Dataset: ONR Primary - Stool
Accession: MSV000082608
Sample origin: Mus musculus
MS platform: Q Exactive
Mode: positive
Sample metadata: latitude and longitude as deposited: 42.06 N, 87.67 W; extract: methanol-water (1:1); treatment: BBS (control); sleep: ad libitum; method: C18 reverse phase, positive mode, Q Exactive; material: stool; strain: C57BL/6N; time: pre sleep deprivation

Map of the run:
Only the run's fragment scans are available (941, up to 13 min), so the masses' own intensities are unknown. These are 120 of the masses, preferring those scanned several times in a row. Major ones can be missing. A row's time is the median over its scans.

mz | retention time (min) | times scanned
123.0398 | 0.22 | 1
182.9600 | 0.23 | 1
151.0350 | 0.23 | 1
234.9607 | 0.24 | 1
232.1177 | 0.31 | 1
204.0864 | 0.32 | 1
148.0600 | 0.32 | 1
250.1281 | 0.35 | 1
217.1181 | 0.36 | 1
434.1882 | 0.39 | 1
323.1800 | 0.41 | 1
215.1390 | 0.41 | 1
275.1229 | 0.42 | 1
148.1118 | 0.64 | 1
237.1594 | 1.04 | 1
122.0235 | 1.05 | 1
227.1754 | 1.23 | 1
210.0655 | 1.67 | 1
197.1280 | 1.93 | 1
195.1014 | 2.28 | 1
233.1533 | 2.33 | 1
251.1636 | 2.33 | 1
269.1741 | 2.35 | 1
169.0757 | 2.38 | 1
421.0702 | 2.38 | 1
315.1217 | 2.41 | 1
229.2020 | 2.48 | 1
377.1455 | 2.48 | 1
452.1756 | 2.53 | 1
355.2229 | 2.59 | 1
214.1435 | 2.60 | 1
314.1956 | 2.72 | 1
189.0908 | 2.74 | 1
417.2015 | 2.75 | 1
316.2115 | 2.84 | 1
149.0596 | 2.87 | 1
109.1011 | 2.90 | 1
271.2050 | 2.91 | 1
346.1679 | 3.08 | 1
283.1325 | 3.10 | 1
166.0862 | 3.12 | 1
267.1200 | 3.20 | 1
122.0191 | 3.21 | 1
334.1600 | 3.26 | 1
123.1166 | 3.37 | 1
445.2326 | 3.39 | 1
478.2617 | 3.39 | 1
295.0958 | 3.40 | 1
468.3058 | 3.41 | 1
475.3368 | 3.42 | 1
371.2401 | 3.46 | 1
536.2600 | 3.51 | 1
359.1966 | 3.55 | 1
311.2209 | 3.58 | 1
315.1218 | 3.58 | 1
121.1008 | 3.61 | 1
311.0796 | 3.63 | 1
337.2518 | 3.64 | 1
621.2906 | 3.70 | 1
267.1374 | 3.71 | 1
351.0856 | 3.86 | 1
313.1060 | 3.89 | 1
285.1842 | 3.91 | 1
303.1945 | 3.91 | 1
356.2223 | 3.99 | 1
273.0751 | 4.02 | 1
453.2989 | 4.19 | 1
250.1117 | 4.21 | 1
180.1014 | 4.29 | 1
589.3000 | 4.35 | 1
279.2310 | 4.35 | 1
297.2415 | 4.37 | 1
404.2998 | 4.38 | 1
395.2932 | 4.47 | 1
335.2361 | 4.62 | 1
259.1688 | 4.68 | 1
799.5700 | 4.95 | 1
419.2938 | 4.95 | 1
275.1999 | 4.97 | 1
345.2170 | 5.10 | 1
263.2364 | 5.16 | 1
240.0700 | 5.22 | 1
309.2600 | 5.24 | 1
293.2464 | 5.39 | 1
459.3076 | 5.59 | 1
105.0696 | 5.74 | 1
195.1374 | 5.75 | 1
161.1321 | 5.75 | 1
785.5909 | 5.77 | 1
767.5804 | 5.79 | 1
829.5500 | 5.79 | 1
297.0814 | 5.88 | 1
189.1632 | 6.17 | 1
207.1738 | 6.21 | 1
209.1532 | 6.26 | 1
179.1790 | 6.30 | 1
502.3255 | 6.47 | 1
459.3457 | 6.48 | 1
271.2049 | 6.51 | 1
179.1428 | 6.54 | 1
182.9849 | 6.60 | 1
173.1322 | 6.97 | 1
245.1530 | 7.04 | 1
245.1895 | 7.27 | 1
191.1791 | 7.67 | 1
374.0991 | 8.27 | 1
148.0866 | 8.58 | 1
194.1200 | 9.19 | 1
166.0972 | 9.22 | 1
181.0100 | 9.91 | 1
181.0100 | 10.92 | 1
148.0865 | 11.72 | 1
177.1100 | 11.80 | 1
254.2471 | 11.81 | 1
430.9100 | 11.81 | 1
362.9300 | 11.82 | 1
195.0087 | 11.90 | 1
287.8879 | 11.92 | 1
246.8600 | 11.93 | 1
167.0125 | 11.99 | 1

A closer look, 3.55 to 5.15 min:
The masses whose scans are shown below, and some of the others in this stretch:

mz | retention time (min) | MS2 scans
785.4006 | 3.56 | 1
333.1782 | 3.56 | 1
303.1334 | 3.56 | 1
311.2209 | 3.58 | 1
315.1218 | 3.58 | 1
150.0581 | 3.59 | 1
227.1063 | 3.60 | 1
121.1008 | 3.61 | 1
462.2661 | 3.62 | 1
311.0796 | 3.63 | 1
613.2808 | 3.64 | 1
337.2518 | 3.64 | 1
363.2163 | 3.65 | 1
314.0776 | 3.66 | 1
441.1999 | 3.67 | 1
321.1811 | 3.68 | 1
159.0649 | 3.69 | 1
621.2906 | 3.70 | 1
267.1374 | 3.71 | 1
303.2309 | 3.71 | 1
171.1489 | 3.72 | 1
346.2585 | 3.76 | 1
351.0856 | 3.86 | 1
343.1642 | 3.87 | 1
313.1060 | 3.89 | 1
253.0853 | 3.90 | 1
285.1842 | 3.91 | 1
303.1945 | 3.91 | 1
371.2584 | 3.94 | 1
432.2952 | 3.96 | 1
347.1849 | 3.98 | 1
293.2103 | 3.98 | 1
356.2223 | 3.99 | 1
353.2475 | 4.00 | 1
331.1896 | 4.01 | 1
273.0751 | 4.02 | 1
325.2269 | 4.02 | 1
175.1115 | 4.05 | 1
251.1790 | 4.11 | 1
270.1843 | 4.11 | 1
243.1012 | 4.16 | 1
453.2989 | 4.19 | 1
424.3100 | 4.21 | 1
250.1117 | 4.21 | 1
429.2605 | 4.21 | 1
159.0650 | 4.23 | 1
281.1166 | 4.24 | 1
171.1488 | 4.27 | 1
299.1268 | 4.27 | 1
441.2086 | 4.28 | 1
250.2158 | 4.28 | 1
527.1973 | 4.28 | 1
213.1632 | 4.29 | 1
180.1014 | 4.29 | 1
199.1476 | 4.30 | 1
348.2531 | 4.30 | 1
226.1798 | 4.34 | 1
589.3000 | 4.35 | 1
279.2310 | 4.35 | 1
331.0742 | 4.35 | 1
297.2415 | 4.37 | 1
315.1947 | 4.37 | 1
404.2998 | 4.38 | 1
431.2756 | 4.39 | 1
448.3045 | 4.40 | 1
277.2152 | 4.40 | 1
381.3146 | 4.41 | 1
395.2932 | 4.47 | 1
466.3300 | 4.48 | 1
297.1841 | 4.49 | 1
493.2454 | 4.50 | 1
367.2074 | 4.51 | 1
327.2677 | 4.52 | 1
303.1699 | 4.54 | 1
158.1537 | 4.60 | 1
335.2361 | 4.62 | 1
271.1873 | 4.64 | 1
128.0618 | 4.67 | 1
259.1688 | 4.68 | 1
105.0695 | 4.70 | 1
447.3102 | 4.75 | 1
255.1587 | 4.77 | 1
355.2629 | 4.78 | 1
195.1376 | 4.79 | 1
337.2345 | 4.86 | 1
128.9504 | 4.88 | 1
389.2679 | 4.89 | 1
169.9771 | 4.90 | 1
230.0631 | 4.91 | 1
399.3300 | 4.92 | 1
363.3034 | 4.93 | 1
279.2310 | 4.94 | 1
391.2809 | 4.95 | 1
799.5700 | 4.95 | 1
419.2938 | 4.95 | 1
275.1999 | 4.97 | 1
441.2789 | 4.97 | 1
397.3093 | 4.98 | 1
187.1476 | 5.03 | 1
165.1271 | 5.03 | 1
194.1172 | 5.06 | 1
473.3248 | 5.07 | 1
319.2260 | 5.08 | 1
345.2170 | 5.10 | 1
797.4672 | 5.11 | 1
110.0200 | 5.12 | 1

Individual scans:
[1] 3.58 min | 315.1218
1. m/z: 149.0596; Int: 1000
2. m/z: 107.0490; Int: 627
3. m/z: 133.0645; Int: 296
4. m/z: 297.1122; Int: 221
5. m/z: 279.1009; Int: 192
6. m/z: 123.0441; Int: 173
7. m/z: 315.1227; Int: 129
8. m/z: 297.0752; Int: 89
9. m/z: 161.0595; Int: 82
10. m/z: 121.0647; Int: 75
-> C18H19O5+; most likely C18H18O5 as [M+H]+. No structure assigned. Likely class: Furanoid lignans.
Peaks:
  107.0490: C7H7O+
  121.0647: C8H9O+ (C10H10O4 lost)
  123.0441: C7H7O2+ (C11H12O3 lost)
  133.0645: C9H9O+ (C9H10O4 lost)
  149.0596: C9H9O2+ (C9H10O3 lost)
  161.0595: C10H9O2+ (C8H10O3 lost)
  279.1009: C18H15O3+ (2 H2O lost)
  297.1122: C18H17O4+ (H2O lost)
  315.1227: C18H19O5+ (precursor)
Possible structures for C18H18O5 [M+H]+ (probability):
  0.23 4-Hydroxyenterolactone, O=C1OCC(Cc2cccc(O)c2)C1Cc1ccc(O)c(O)c1
  0.20 4'-Hydroxyenterolactone, O=C1OCC(Cc2ccc(O)c(O)c2)C1Cc1cccc(O)c1
  0.06 5-Hydroxyenterolactone, O=C1OCC(Cc2cccc(O)c2)C1Cc1cc(O)cc(O)c1
  0.05 2'-Hydroxyenterolactone, O=C1OCC(Cc2cccc(O)c2O)C1Cc1cccc(O)c1
  0.46 something else

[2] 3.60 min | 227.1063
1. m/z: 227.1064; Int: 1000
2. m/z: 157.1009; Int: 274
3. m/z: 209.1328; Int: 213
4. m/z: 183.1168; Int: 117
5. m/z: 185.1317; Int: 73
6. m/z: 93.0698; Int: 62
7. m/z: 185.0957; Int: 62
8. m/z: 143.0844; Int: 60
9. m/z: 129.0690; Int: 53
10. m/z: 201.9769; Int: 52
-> The ion is C15H15O2+. This scan alone may not settle the call.
Peaks:
  93.0698: C7H9+ (C8H6O2 lost)
  129.0690: C10H9+ (C5H6O2 lost)
  143.0844: C11H11+ (C4H4O2 lost)
  157.1009: C12H13+ (C3H2O2 lost)
  183.1168: C14H15+ (CO2 lost)
  185.0957: C13H13O+ (C2H2O lost)
  227.1064: C15H15O2+ (precursor)
Possible structures (probability):
  0.14 Helenalin, C=C1C(=O)OC2CC(C)C3C=CC(=O)C3(C)C(O)C12 as [M+H-2H2O]+
  0.03 2-(3-methylbut-1-enyl)naphthalene-1,4-dione, CC(C)C=CC1=CC(=O)c2ccccc2C1=O as [M+H]+
  0.83 something else

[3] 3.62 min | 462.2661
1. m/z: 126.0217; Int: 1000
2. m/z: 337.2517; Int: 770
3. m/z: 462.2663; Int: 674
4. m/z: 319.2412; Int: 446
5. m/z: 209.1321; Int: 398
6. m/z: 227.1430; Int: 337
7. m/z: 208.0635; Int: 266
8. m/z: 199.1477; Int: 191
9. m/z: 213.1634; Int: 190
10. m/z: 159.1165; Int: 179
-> Best ion formula, uncertain: C26H40NO4S+. Possibly formed in the source.
Peaks:
  126.0217: C2H8NO3S+
  159.1165: C12H15+
  199.1477: C15H19+
  208.0635: C7H14NO4S+
  209.1321: C16H17+
  213.1634: C16H21+
  227.1430: C16H19O+
  319.2412: C24H31+
  337.2517: C24H33O+ (C2H7NO3S lost)
  462.2663: C26H40NO4S+ (precursor)

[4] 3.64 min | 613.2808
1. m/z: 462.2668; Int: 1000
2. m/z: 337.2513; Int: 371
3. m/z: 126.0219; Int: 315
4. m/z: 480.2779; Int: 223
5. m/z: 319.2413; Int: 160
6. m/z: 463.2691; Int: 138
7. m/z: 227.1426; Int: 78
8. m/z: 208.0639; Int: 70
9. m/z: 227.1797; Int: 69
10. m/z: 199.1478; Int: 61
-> The ion is C26H49N2O10S2+.

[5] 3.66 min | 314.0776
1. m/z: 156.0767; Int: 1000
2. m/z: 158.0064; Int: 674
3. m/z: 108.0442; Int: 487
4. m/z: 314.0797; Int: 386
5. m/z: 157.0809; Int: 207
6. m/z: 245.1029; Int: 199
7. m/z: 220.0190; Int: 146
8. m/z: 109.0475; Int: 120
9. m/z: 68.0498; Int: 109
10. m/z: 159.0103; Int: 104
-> Low-mass fragments fit 156.0767 C6H10N3O2+, 108.0442 C6H6NO+, 68.0498 C4H6N+. Formula: undetermined. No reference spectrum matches.

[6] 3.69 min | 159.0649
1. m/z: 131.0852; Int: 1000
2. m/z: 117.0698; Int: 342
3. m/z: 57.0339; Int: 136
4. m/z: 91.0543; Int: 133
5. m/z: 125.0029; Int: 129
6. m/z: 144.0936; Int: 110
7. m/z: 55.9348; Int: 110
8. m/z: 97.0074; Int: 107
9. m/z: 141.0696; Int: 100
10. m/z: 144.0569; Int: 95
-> Best ion formula, uncertain: C7H11O4+. This scan alone may not settle the call.

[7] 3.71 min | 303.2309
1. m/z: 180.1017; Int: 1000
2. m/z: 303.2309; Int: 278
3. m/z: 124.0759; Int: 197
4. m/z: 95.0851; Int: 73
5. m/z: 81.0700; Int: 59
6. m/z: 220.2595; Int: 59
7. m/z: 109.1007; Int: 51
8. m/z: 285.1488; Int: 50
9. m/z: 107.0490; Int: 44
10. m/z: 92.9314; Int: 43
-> Best ion formula, uncertain: C20H31O2+. This scan alone may not settle the call. Some main peaks are unassigned, so the spectrum may be mixed.

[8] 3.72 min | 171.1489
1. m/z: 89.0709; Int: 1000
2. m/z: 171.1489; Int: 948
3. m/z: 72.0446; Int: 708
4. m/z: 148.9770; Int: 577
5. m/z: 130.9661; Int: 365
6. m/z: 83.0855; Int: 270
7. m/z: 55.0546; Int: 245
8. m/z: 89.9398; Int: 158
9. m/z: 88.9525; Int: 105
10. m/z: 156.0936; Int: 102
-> [M+H]+ of C9H18N2O; best candidate, uncertain: 3-Cyclohexyl-1,1-dimethylurea, CN(C)C(=O)NC1CCCCC1.
Peaks:
  55.0546: C4H7+ (C5H12N2O lost)
  72.0446: C3H6NO+ (C6H13N lost)
  83.0855: C6H11+ (C3H8N2O lost)
  89.0709: C3H9N2O+ (C6H10 lost)
  171.1489: C9H19N2O+ (precursor)
Possible structures for C9H18N2O [M+H]+ (probability):
  0.58 3-Cyclohexyl-1,1-dimethylurea, CN(C)C(=O)NC1CCCCC1
  0.42 something else

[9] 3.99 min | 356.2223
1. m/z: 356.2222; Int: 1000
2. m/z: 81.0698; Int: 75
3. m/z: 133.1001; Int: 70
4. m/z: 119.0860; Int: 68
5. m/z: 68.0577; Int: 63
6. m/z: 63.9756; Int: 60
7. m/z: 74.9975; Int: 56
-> Best ion formula, uncertain: C22H30NO3+. This scan alone may not settle the call.
Peaks:
  81.0698: C6H9+
  119.0860: C9H11+
  133.1001: C10H13+
  356.2222: C22H30NO3+ (precursor)

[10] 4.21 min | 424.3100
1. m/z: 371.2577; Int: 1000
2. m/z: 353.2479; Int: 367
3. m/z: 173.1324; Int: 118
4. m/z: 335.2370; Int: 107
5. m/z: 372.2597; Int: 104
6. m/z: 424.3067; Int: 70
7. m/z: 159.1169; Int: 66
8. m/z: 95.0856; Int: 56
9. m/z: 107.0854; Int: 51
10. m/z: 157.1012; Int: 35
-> Low-mass fragments fit 173.1324 C13H17+, 159.1169 C12H15+, 107.0854 C8H11+, 95.0856 C7H11+. Formula: undetermined. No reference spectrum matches.

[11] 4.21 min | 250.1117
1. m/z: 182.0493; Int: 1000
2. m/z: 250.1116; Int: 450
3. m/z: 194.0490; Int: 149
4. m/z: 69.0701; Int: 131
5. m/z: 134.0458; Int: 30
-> [M+H]+ of C11H15N5S; best candidate, uncertain: N-(3-methylbut-2-enyl)-2-methylsulfanyl-7H-purin-6-amine, CSc1nc(NCC=C(C)C)c2[nH]cnc2n1.
Peaks:
  69.0701: C5H9+ (C6H7N5S lost)
  182.0493: C6H8N5S+ (C5H8 lost)
  194.0490: C7H8N5S+ (C4H8 lost)
  250.1116: C11H16N5S+ (precursor)
Possible structures for C11H15N5S [M+H]+ (probability):
  0.62 N-(3-methylbut-2-enyl)-2-methylsulfanyl-7H-purin-6-amine, CSc1nc(NCC=C(C)C)c2[nH]cnc2n1
  0.38 something else

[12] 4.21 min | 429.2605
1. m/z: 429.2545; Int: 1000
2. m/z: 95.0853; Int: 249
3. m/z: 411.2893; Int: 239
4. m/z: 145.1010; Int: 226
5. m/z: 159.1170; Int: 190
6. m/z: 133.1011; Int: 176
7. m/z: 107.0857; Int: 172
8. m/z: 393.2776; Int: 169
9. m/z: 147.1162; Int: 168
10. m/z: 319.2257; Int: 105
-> Low-mass fragments fit 159.1170 C12H15+, 147.1162 C11H15+, 145.1010 C11H13+, 133.1011 C10H13+, 107.0857 C8H11+, 95.0853 C7H11+. Formula: undetermined. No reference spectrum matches.

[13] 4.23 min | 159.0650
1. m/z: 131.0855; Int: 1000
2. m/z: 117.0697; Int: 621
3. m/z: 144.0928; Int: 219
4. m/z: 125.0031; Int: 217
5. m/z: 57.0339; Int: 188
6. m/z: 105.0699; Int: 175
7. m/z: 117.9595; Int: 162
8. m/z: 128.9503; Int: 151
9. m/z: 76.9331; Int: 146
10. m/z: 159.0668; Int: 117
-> Best ion formula, uncertain: C7H11O4+. This scan alone may not settle the call.

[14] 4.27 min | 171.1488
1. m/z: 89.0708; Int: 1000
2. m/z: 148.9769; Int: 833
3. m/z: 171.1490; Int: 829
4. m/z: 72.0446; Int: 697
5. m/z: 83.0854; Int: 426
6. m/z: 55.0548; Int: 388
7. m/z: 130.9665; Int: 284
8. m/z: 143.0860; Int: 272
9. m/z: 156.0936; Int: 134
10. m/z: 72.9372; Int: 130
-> Tentatively 3-Cyclohexyl-1,1-dimethylurea, CN(C)C(=O)NC1CCCCC1 or a related isomer (C9H18N2O, [M+H]+).
Peaks:
  55.0548: C4H7+ (C5H12N2O lost)
  72.0446: C3H6NO+ (C6H13N lost)
  83.0854: C6H11+ (C3H8N2O lost)
  89.0708: C3H9N2O+ (C6H10 lost)
  171.1490: C9H19N2O+ (precursor)
Possible structures for C9H18N2O [M+H]+ (probability):
  0.47 3-Cyclohexyl-1,1-dimethylurea, CN(C)C(=O)NC1CCCCC1
  0.53 something else

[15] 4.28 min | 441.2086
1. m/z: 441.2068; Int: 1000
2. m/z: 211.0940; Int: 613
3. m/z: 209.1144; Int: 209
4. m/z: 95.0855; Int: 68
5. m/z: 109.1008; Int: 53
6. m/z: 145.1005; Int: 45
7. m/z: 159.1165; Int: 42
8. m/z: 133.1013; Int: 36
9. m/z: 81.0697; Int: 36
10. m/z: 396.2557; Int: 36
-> C20H34NaO9+; most likely C20H34O9 as [M+Na]+. No structure assigned.
Peaks:
  81.0697: C6H9+
  95.0855: C7H11+
  109.1008: C8H13+
  133.1013: C10H13+
  145.1005: C11H13+
  159.1165: C12H15+
  209.1144: C10H18NaO3+
  211.0940: C9H16NaO4+
  441.2068: C20H34NaO9+ (precursor)

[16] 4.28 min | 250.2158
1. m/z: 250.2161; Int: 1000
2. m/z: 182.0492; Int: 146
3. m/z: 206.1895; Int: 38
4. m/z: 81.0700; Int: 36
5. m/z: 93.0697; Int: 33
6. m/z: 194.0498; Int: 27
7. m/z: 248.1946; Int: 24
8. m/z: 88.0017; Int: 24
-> The ion is C16H28NO+. This scan alone may not settle the call.

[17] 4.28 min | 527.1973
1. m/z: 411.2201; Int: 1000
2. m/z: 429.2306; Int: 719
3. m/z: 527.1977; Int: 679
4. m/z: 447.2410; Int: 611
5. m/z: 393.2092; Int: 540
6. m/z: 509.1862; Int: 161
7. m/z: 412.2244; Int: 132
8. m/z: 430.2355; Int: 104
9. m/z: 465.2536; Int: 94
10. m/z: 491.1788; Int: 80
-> Mass differences fit H2O to 509.1862, SO3 to 447.2410. Formula: undetermined. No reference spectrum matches.

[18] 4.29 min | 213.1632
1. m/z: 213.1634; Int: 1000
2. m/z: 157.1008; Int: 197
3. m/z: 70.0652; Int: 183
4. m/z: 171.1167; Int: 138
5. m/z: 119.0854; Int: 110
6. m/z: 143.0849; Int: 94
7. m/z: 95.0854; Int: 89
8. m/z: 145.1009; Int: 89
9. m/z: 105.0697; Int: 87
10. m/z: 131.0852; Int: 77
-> Mass differences fit C3H6 to 171.1167, C4H8 to 157.1008, C5H8 to 145.1009. Low-mass fragments fit 171.1167 C13H15+, 157.1008 C12H13+, 145.1009 C11H13+, 143.0849 C11H11+, 131.0852 C10H11+, 119.0854 C9H11+, 105.0697 C8H9+, 95.0854 C7H11+. Formula: undetermined. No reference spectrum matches.

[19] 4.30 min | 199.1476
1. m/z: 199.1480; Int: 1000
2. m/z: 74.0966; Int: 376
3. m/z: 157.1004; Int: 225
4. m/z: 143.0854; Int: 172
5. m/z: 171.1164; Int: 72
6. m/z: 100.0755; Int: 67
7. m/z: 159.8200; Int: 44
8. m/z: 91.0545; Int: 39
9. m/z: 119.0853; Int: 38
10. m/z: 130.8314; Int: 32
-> The ion is C15H19+.
Peaks:
  91.0545: C7H7+ (C8H12 lost)
  119.0853: C9H11+ (C6H8 lost)
  143.0854: C11H11+ (C4H8 lost)
  157.1004: C12H13+ (C3H6 lost)
  171.1164: C13H15+ (C2H4 lost)
  199.1480: C15H19+ (precursor)

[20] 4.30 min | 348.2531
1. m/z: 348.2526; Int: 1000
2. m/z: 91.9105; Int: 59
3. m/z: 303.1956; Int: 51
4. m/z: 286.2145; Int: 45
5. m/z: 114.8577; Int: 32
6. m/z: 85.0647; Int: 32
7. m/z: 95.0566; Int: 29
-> Best ion formula, uncertain: C21H34NO3+. This scan alone may not settle the call.

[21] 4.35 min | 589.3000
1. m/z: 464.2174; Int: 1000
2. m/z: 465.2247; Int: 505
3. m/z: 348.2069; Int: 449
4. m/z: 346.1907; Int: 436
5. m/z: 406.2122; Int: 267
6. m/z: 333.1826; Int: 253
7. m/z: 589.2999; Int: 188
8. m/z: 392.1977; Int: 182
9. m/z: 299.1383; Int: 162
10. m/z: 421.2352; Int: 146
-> C33H41N4O6+; most likely C33H40N4O6 as [M+H]+. No structure assigned.
Peaks:
  299.1383: C17H19N2O3+
  333.1826: C21H23N3O+•
  346.1907: C22H24N3O+
  348.2069: C22H26N3O+
  406.2122: C24H28N3O3+ (C9H13NO3 lost)
  464.2174: C26H30N3O5+ (C7H11NO lost)
  589.2999: C33H41N4O6+ (precursor)
Possible structures for C33H40N4O6 [M+H]+ (probability):
  0.13 CC=C1C(=CC2=NC(=Cc3[nH]c(CC4NC(=O)C(CC)=C4C)c(C)c3CCC(=O)O)C(CCC(=O)O)=C2C)NC(=O)C1C (in silico)
  0.87 something else

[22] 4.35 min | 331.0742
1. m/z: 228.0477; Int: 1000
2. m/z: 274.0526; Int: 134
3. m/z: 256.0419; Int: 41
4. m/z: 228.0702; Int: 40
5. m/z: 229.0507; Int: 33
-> Best ion formula, uncertain: C16H15N2O4S+. Likely class: Carboxylic acids and derivatives.
Peaks:
  228.0477: C13H10NOS+ (C3H5NO3 lost)
  256.0419: C14H10NO2S+ (C2H5NO2 lost)
  274.0526: C14H12NO3S+ (C2H3NO lost)
Possible structures for C16H14N2O4S [M+H]+ (probability):
  0.12 CC(C(=O)NCC(=O)O)c1ccc2oc(-c3cccs3)nc2c1 (in silico)
  0.88 something else

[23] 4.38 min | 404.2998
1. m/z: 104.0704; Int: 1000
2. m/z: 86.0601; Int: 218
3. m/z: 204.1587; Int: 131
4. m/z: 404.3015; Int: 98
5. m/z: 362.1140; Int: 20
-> A weak lead: CAR 14:0;O2, C21H41NO6, [M+H]+. This scan alone may not settle the call.
Peaks:
  86.0601: C4H8NO+
  104.0704: C4H10NO2+
  204.1587: C10H22NO3+
  404.3015: C21H42NO6+ (precursor)

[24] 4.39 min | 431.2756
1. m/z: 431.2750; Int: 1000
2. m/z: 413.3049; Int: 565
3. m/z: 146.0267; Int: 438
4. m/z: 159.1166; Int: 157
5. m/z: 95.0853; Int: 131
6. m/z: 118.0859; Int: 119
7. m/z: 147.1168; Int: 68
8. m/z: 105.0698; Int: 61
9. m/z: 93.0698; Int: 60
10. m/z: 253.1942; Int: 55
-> Best ion formula, uncertain: C24H40NaO5+.

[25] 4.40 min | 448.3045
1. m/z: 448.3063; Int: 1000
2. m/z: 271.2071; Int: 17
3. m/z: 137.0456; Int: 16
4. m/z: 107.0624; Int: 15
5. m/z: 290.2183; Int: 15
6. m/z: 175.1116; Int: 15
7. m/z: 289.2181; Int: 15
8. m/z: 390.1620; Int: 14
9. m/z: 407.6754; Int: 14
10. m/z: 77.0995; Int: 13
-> The ion is C26H42NO5+. This scan alone may not settle the call.

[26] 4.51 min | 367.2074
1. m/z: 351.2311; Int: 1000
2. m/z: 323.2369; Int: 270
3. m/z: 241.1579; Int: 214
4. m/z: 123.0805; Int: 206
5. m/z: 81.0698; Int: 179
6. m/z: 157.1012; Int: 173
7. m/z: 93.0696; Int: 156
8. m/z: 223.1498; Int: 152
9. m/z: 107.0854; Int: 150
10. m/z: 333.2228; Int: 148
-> Best ion formula, uncertain: C18H32NaO6+. This scan alone may not settle the call. Some main peaks are unassigned, so the spectrum may be mixed.

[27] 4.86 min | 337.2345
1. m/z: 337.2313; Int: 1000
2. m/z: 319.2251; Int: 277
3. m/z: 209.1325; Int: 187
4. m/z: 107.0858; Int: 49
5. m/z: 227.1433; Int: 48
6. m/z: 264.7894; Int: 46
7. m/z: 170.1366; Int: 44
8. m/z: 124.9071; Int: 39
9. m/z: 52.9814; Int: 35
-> Mass differences fit H2O to 319.2251. Low-mass fragments fit 107.0858 C8H11+. Formula: undetermined. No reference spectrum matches.

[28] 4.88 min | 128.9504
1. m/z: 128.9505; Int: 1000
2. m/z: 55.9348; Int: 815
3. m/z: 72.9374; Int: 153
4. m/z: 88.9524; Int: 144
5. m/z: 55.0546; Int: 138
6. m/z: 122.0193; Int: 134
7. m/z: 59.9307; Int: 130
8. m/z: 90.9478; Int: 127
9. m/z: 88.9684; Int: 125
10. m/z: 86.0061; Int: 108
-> Likely inorganic or metal-containing ion.

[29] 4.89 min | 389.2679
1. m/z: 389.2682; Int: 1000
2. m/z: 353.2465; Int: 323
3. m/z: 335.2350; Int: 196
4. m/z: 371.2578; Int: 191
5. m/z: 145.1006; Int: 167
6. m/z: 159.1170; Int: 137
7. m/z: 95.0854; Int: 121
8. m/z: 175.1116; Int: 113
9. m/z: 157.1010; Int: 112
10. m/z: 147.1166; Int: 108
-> C24H37O4+; most likely C24H40O6 as [M+H-2H2O]+. No structure assigned.
Peaks:
  95.0854: C7H11+
  145.1006: C11H13+
  147.1166: C11H15+
  157.1010: C12H13+
  159.1170: C12H15+
  175.1116: C12H15O+
  335.2350: C24H31O+ (3 H2O lost)
  353.2465: C24H33O2+ (2 H2O lost)
  371.2578: C24H35O3+ (H2O lost)
  389.2682: C24H37O4+ (precursor)
Possible structures (probability):
  0.11 3beta,7alpha,12alpha-Trihydroxychol-5-en-24-oic Acid, CC(CCC(=O)O)C1CCC2C3C(O)C=C4CC(O)CCC4(C)C3CC(O)C12C as [M+H-H2O]+
  0.05 CC(CCC(=O)O)C1CCC2C3C(O)C(O)C4CC(O)CCC4(C)C3CC(O)C12C as [M+H-2H2O]+
  0.04 CC(CCC(=O)O)C1CCC2C3C(=O)C(O)C4CC(O)CCC4(C)C3CCC12C as [M+H-H2O]+
  0.80 something else

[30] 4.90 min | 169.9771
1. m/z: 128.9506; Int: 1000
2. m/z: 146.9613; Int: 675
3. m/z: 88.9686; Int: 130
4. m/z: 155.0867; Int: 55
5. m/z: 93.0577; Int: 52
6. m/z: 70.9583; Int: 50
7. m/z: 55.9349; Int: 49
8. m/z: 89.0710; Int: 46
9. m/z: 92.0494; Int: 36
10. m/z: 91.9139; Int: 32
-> Likely inorganic or metal-containing ion.

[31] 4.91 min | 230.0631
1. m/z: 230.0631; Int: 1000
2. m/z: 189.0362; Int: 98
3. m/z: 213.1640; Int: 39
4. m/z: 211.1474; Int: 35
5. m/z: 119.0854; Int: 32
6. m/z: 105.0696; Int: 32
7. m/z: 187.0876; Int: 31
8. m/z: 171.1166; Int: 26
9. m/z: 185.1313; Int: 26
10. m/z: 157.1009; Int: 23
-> Low-mass fragments fit 105.0696 C8H9+. Formula: undetermined. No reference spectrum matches.

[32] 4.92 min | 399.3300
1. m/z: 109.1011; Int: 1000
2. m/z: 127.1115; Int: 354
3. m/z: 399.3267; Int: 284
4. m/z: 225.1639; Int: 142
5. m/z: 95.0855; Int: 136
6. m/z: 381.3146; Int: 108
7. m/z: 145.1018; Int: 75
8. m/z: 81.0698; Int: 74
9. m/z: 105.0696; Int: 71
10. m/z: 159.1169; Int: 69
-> Low-mass fragments fit 159.1169 C12H15+, 127.1115 C8H15O+, 109.1011 C8H13+, 105.0696 C8H9+, 95.0855 C7H11+, 81.0698 C6H9+. Formula: undetermined. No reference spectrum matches.

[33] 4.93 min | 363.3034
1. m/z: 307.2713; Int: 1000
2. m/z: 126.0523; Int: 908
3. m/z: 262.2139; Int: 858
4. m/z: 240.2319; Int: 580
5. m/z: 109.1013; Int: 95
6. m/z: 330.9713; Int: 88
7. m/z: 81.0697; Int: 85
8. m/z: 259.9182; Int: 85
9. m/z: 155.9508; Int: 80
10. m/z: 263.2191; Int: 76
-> Best ion formula, uncertain: C27H39+. This scan alone may not settle the call. Some main peaks are unassigned, so the spectrum may be mixed.

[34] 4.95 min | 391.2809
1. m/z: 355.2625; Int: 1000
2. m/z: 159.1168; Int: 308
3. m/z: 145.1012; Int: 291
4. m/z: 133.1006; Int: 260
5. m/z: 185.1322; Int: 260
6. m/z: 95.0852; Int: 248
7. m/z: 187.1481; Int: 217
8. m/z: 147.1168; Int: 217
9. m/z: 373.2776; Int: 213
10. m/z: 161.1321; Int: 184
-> Best ion formula, uncertain: C24H39O4+.
Peaks:
  95.0852: C7H11+
  133.1006: C10H13+
  145.1012: C11H13+
  147.1168: C11H15+
  159.1168: C12H15+
  161.1321: C12H17+
  185.1322: C14H17+
  187.1481: C14H19+
  355.2625: C24H35O2+ (2 H2O lost)

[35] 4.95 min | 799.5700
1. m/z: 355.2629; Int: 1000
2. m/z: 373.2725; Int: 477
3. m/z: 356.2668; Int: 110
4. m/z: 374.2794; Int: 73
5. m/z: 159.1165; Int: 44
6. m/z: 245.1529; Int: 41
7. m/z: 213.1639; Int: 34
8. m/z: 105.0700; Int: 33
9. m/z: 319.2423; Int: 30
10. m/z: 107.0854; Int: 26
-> Best ion formula, uncertain: C48H79O9+. This ion alone may not settle the call.
Peaks:
  159.1165: C12H15+
  245.1529: C16H21O2+
  355.2629: C24H35O2+
  373.2725: C24H37O3+

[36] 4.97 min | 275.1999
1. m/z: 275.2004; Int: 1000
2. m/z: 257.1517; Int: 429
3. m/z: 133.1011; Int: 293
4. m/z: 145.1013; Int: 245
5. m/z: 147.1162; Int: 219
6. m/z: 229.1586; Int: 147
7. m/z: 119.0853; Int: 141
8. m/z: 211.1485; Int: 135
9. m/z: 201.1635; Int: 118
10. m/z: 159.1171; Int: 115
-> The ion is C18H27O2+.
Peaks:
  119.0853: C9H11+ (C9H16O2 lost)
  133.1011: C10H13+ (C8H14O2 lost)
  145.1013: C11H13+ (C7H14O2 lost)
  147.1162: C11H15+ (C7H12O2 lost)
  159.1171: C12H15+ (C6H12O2 lost)
  201.1635: C15H21+ (C3H6O2 lost)
  211.1485: C16H19+
  229.1586: C16H21O+ (C2H6O lost)
  275.2004: C18H27O2+ (precursor)

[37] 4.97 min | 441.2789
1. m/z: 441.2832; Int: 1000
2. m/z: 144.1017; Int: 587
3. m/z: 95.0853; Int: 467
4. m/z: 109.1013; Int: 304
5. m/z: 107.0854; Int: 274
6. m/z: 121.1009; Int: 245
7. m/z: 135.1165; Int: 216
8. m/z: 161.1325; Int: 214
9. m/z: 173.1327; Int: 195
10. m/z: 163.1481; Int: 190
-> Best ion formula, uncertain: C20H43NO7P+. What was isolated is the M+1 isotope of that ion.

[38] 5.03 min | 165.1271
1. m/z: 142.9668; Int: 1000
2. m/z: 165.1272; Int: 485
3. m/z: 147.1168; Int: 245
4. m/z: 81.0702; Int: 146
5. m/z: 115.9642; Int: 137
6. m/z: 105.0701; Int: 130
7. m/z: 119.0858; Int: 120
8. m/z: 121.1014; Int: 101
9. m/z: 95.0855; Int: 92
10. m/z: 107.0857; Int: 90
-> The ion is C11H17O+.

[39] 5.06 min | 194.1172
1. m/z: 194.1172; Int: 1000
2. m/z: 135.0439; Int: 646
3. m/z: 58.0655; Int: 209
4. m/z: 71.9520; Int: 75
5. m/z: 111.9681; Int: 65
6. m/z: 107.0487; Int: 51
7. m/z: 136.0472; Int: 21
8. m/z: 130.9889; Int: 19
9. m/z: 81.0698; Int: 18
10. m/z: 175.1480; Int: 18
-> Tentatively (4-carboxyphenyl)methyl-trimethylazanium, C[N+](C)(C)Cc1ccc(C(=O)O)cc1 or a related isomer (C11H16NO2, [M]+).
Peaks:
  58.0655: C3H8N+ (C8H8O2 lost)
  107.0487: C7H7O+ (C4H9NO lost)
  135.0439: C8H7O2+ (C3H9N lost)
  194.1172: C11H16NO2+ (precursor)
Possible structures for C11H16NO2 [M]+ (probability):
  0.49 (4-carboxyphenyl)methyl-trimethylazanium, C[N+](C)(C)Cc1ccc(C(=O)O)cc1
  0.06 (3-carboxyphenyl)methyl-trimethylazanium, C[N+](C)(C)Cc1cccc(C(=O)O)c1
  0.45 something else

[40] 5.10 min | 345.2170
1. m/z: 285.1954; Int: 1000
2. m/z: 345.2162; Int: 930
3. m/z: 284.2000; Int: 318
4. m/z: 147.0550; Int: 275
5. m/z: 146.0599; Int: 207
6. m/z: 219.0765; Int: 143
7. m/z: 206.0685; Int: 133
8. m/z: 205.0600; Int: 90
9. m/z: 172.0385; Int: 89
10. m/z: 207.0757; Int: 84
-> C20H29N2O3+; most likely C20H28N2O3 as [M+H]+. No structure assigned.
Peaks:
  146.0599: C9H8NO+ (C11H21NO2 lost)
  147.0550: C8H7N2O+ (C12H22O2 lost)
  172.0385: C10H6NO2+ (C10H23NO lost)
  205.0600: C10H9N2O3+ (C10H20 lost)
  206.0685: C10H10N2O3+•
  207.0757: C10H11N2O3+ (C10H18 lost)
  219.0765: C11H11N2O3+ (C9H18 lost)
  284.2000: C19H26NO+ (CH3NO2 lost)
  285.1954: C18H25N2O+ (C2H4O2 lost)
  345.2162: C20H29N2O3+ (precursor)

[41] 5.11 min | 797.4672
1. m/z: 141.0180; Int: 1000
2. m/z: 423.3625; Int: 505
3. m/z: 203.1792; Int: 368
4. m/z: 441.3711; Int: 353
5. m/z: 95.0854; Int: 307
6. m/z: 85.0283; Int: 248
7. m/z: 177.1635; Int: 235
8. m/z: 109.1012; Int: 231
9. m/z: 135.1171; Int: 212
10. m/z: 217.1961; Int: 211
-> Tentatively Soyasaponin III, CC1(C)CC(O)C2(C)CCC3(C)C(=CCC4C5(C)CCC(OC6OC(C(=O)O)C(O)C(O)C6OC6OC(CO)C(O)C(O)C6O)C(C)(CO)C5CCC43C)C2C1 or a related isomer (C42H68O14, [M+H]+).
Peaks:
  85.0283: C4H5O2+
  95.0854: C7H11+
  109.1012: C8H13+
  135.1171: C10H15+
  141.0180: C6H5O4+
  177.1635: C13H21+
  203.1792: C15H23+
  423.3625: C30H47O+
  441.3711: C30H49O2+
Possible structures for C42H68O14 [M+H]+ (probability):
  0.29 Soyasaponin III, CC1(C)CC(O)C2(C)CCC3(C)C(=CCC4C5(C)CCC(OC6OC(C(=O)O)C(O)C(O)C6OC6OC(CO)C(O)C(O)C6O)C(C)(CO)C5CCC43C)C2C1
  0.71 something else

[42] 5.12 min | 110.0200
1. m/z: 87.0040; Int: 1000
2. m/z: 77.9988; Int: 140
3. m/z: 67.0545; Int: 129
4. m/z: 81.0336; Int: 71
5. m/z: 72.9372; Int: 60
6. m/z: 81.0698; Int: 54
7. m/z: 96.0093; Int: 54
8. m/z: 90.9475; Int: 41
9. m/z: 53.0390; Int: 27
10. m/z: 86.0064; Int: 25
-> Formula: undetermined. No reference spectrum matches.

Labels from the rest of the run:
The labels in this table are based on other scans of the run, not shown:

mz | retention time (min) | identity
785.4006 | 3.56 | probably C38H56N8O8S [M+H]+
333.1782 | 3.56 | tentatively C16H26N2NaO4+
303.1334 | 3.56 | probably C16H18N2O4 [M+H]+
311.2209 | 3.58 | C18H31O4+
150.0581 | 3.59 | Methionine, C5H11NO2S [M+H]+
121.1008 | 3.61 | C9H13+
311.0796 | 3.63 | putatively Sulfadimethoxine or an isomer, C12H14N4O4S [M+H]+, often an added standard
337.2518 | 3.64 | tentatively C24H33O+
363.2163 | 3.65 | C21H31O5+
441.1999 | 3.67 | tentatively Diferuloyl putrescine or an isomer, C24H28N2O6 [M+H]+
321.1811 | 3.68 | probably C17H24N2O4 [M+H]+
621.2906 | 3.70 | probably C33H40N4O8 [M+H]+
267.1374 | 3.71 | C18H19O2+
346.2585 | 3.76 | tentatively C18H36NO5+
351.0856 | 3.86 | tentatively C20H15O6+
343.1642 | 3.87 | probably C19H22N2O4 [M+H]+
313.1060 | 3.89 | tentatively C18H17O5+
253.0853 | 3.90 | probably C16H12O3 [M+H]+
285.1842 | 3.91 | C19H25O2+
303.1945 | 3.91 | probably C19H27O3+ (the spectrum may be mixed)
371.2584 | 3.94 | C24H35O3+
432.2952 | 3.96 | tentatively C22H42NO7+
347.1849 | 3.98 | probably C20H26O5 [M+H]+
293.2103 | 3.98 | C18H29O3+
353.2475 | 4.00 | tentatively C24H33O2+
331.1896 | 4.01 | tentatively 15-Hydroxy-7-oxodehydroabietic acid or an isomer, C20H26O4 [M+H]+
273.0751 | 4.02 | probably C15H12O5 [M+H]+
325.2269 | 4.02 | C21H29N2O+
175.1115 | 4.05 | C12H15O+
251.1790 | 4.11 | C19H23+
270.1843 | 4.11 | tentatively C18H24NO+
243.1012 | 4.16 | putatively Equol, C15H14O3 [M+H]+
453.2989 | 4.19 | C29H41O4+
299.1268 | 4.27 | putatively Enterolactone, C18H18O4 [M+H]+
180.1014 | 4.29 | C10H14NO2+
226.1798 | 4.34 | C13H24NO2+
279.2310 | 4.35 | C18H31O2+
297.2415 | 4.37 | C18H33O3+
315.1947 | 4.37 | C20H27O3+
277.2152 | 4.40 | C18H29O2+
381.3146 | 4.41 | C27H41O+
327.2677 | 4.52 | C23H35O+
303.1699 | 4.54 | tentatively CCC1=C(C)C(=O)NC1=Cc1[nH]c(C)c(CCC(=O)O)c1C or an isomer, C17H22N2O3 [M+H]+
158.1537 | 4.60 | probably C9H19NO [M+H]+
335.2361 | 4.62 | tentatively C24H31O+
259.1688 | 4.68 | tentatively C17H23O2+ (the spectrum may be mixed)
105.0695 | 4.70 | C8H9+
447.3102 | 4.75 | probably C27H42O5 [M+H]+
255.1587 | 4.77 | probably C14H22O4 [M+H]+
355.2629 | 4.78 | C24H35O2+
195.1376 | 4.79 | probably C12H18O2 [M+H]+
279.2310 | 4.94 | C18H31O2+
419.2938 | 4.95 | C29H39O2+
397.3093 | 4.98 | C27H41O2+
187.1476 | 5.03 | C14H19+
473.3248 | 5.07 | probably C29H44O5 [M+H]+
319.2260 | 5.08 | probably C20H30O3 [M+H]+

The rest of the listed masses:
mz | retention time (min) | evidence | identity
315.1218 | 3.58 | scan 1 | probably C18H18O5 [M+H]+
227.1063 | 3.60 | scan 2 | probably C15H15O2+
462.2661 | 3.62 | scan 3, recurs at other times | tentatively C26H40NO4S+ (perhaps background, or a peak's tail)
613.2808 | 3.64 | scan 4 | probably C26H49N2O10S2+
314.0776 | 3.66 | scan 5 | unlabelled
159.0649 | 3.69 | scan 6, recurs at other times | tentatively C7H11O4+ (perhaps background, or a peak's tail)
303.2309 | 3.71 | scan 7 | tentatively C20H31O2+ (the spectrum may be mixed)
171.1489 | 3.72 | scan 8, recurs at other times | tentatively 3-Cyclohexyl-1,1-dimethylurea, C9H18N2O [M+H]+ (perhaps background, or a peak's tail)
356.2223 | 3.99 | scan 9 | tentatively C22H30NO3+
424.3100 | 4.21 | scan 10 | unlabelled
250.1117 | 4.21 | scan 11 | tentatively N-(3-methylbut-2-enyl)-2-methylsulfanyl-7H-purin-6-amine, C11H15N5S [M+H]+
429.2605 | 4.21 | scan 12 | unlabelled
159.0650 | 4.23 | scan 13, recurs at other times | tentatively C7H11O4+ (perhaps background, or a peak's tail)
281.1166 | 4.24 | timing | probably [M+H-H2O]+ of the molecule that gives 299.1268 (putatively Enterolactone)
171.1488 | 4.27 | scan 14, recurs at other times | tentatively 3-Cyclohexyl-1,1-dimethylurea or an isomer, C9H18N2O [M+H]+ (perhaps background, or a peak's tail)
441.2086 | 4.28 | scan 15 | probably C20H34O9 [M+Na]+
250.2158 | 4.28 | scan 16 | probably C16H28NO+
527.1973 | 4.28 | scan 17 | unlabelled
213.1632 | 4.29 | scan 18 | unlabelled
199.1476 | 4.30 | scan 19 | C15H19+
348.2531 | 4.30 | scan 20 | tentatively C21H34NO3+
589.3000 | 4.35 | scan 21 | probably C33H40N4O6 [M+H]+
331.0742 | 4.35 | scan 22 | tentatively C16H15N2O4S+
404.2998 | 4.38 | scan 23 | tentatively CAR 14:0;O2, C21H41NO6 [M+H]+
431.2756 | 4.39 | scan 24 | tentatively C24H40NaO5+
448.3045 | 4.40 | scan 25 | probably C26H42NO5+
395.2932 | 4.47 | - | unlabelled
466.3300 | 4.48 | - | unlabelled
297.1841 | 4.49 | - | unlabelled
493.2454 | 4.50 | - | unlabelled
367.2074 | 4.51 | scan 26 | tentatively C18H32NaO6+ (the spectrum may be mixed)
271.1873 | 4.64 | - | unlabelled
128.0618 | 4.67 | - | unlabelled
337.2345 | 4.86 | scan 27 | unlabelled
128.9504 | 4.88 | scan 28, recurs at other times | probably an inorganic or metal-containing ion (perhaps background, or a peak's tail)
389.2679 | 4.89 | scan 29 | probably C24H40O6 [M+H-2H2O]+
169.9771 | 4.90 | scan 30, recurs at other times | probably an inorganic or metal-containing ion (perhaps background, or a peak's tail)
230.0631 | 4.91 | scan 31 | unlabelled
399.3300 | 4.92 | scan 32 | unlabelled
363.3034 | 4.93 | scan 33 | tentatively C27H39+ (the spectrum may be mixed)
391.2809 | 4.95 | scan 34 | tentatively C24H39O4+
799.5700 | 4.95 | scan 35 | tentatively C48H79O9+
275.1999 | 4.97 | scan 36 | C18H27O2+
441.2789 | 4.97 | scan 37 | perhaps an isotope peak of C20H43NO7P+
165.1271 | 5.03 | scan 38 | probably C11H17O+
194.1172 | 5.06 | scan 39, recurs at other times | tentatively (4-carboxyphenyl)methyl-trimethylazanium or an isomer, C11H16NO2 [M]+, usually a lab contaminant (perhaps background, or a peak's tail)
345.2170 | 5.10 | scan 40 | probably C20H28N2O3 [M+H]+
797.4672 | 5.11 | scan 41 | tentatively Soyasaponin III or an isomer, C42H68O14 [M+H]+
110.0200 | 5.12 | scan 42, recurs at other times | unlabelled (perhaps background, or a peak's tail)

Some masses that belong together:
- At 4.27 min, 2 masses probably come from one molecule, putatively Enterolactone (C18H18O4): 299.1268 [M+H]+ and 281.1166 [M+H-H2O]+.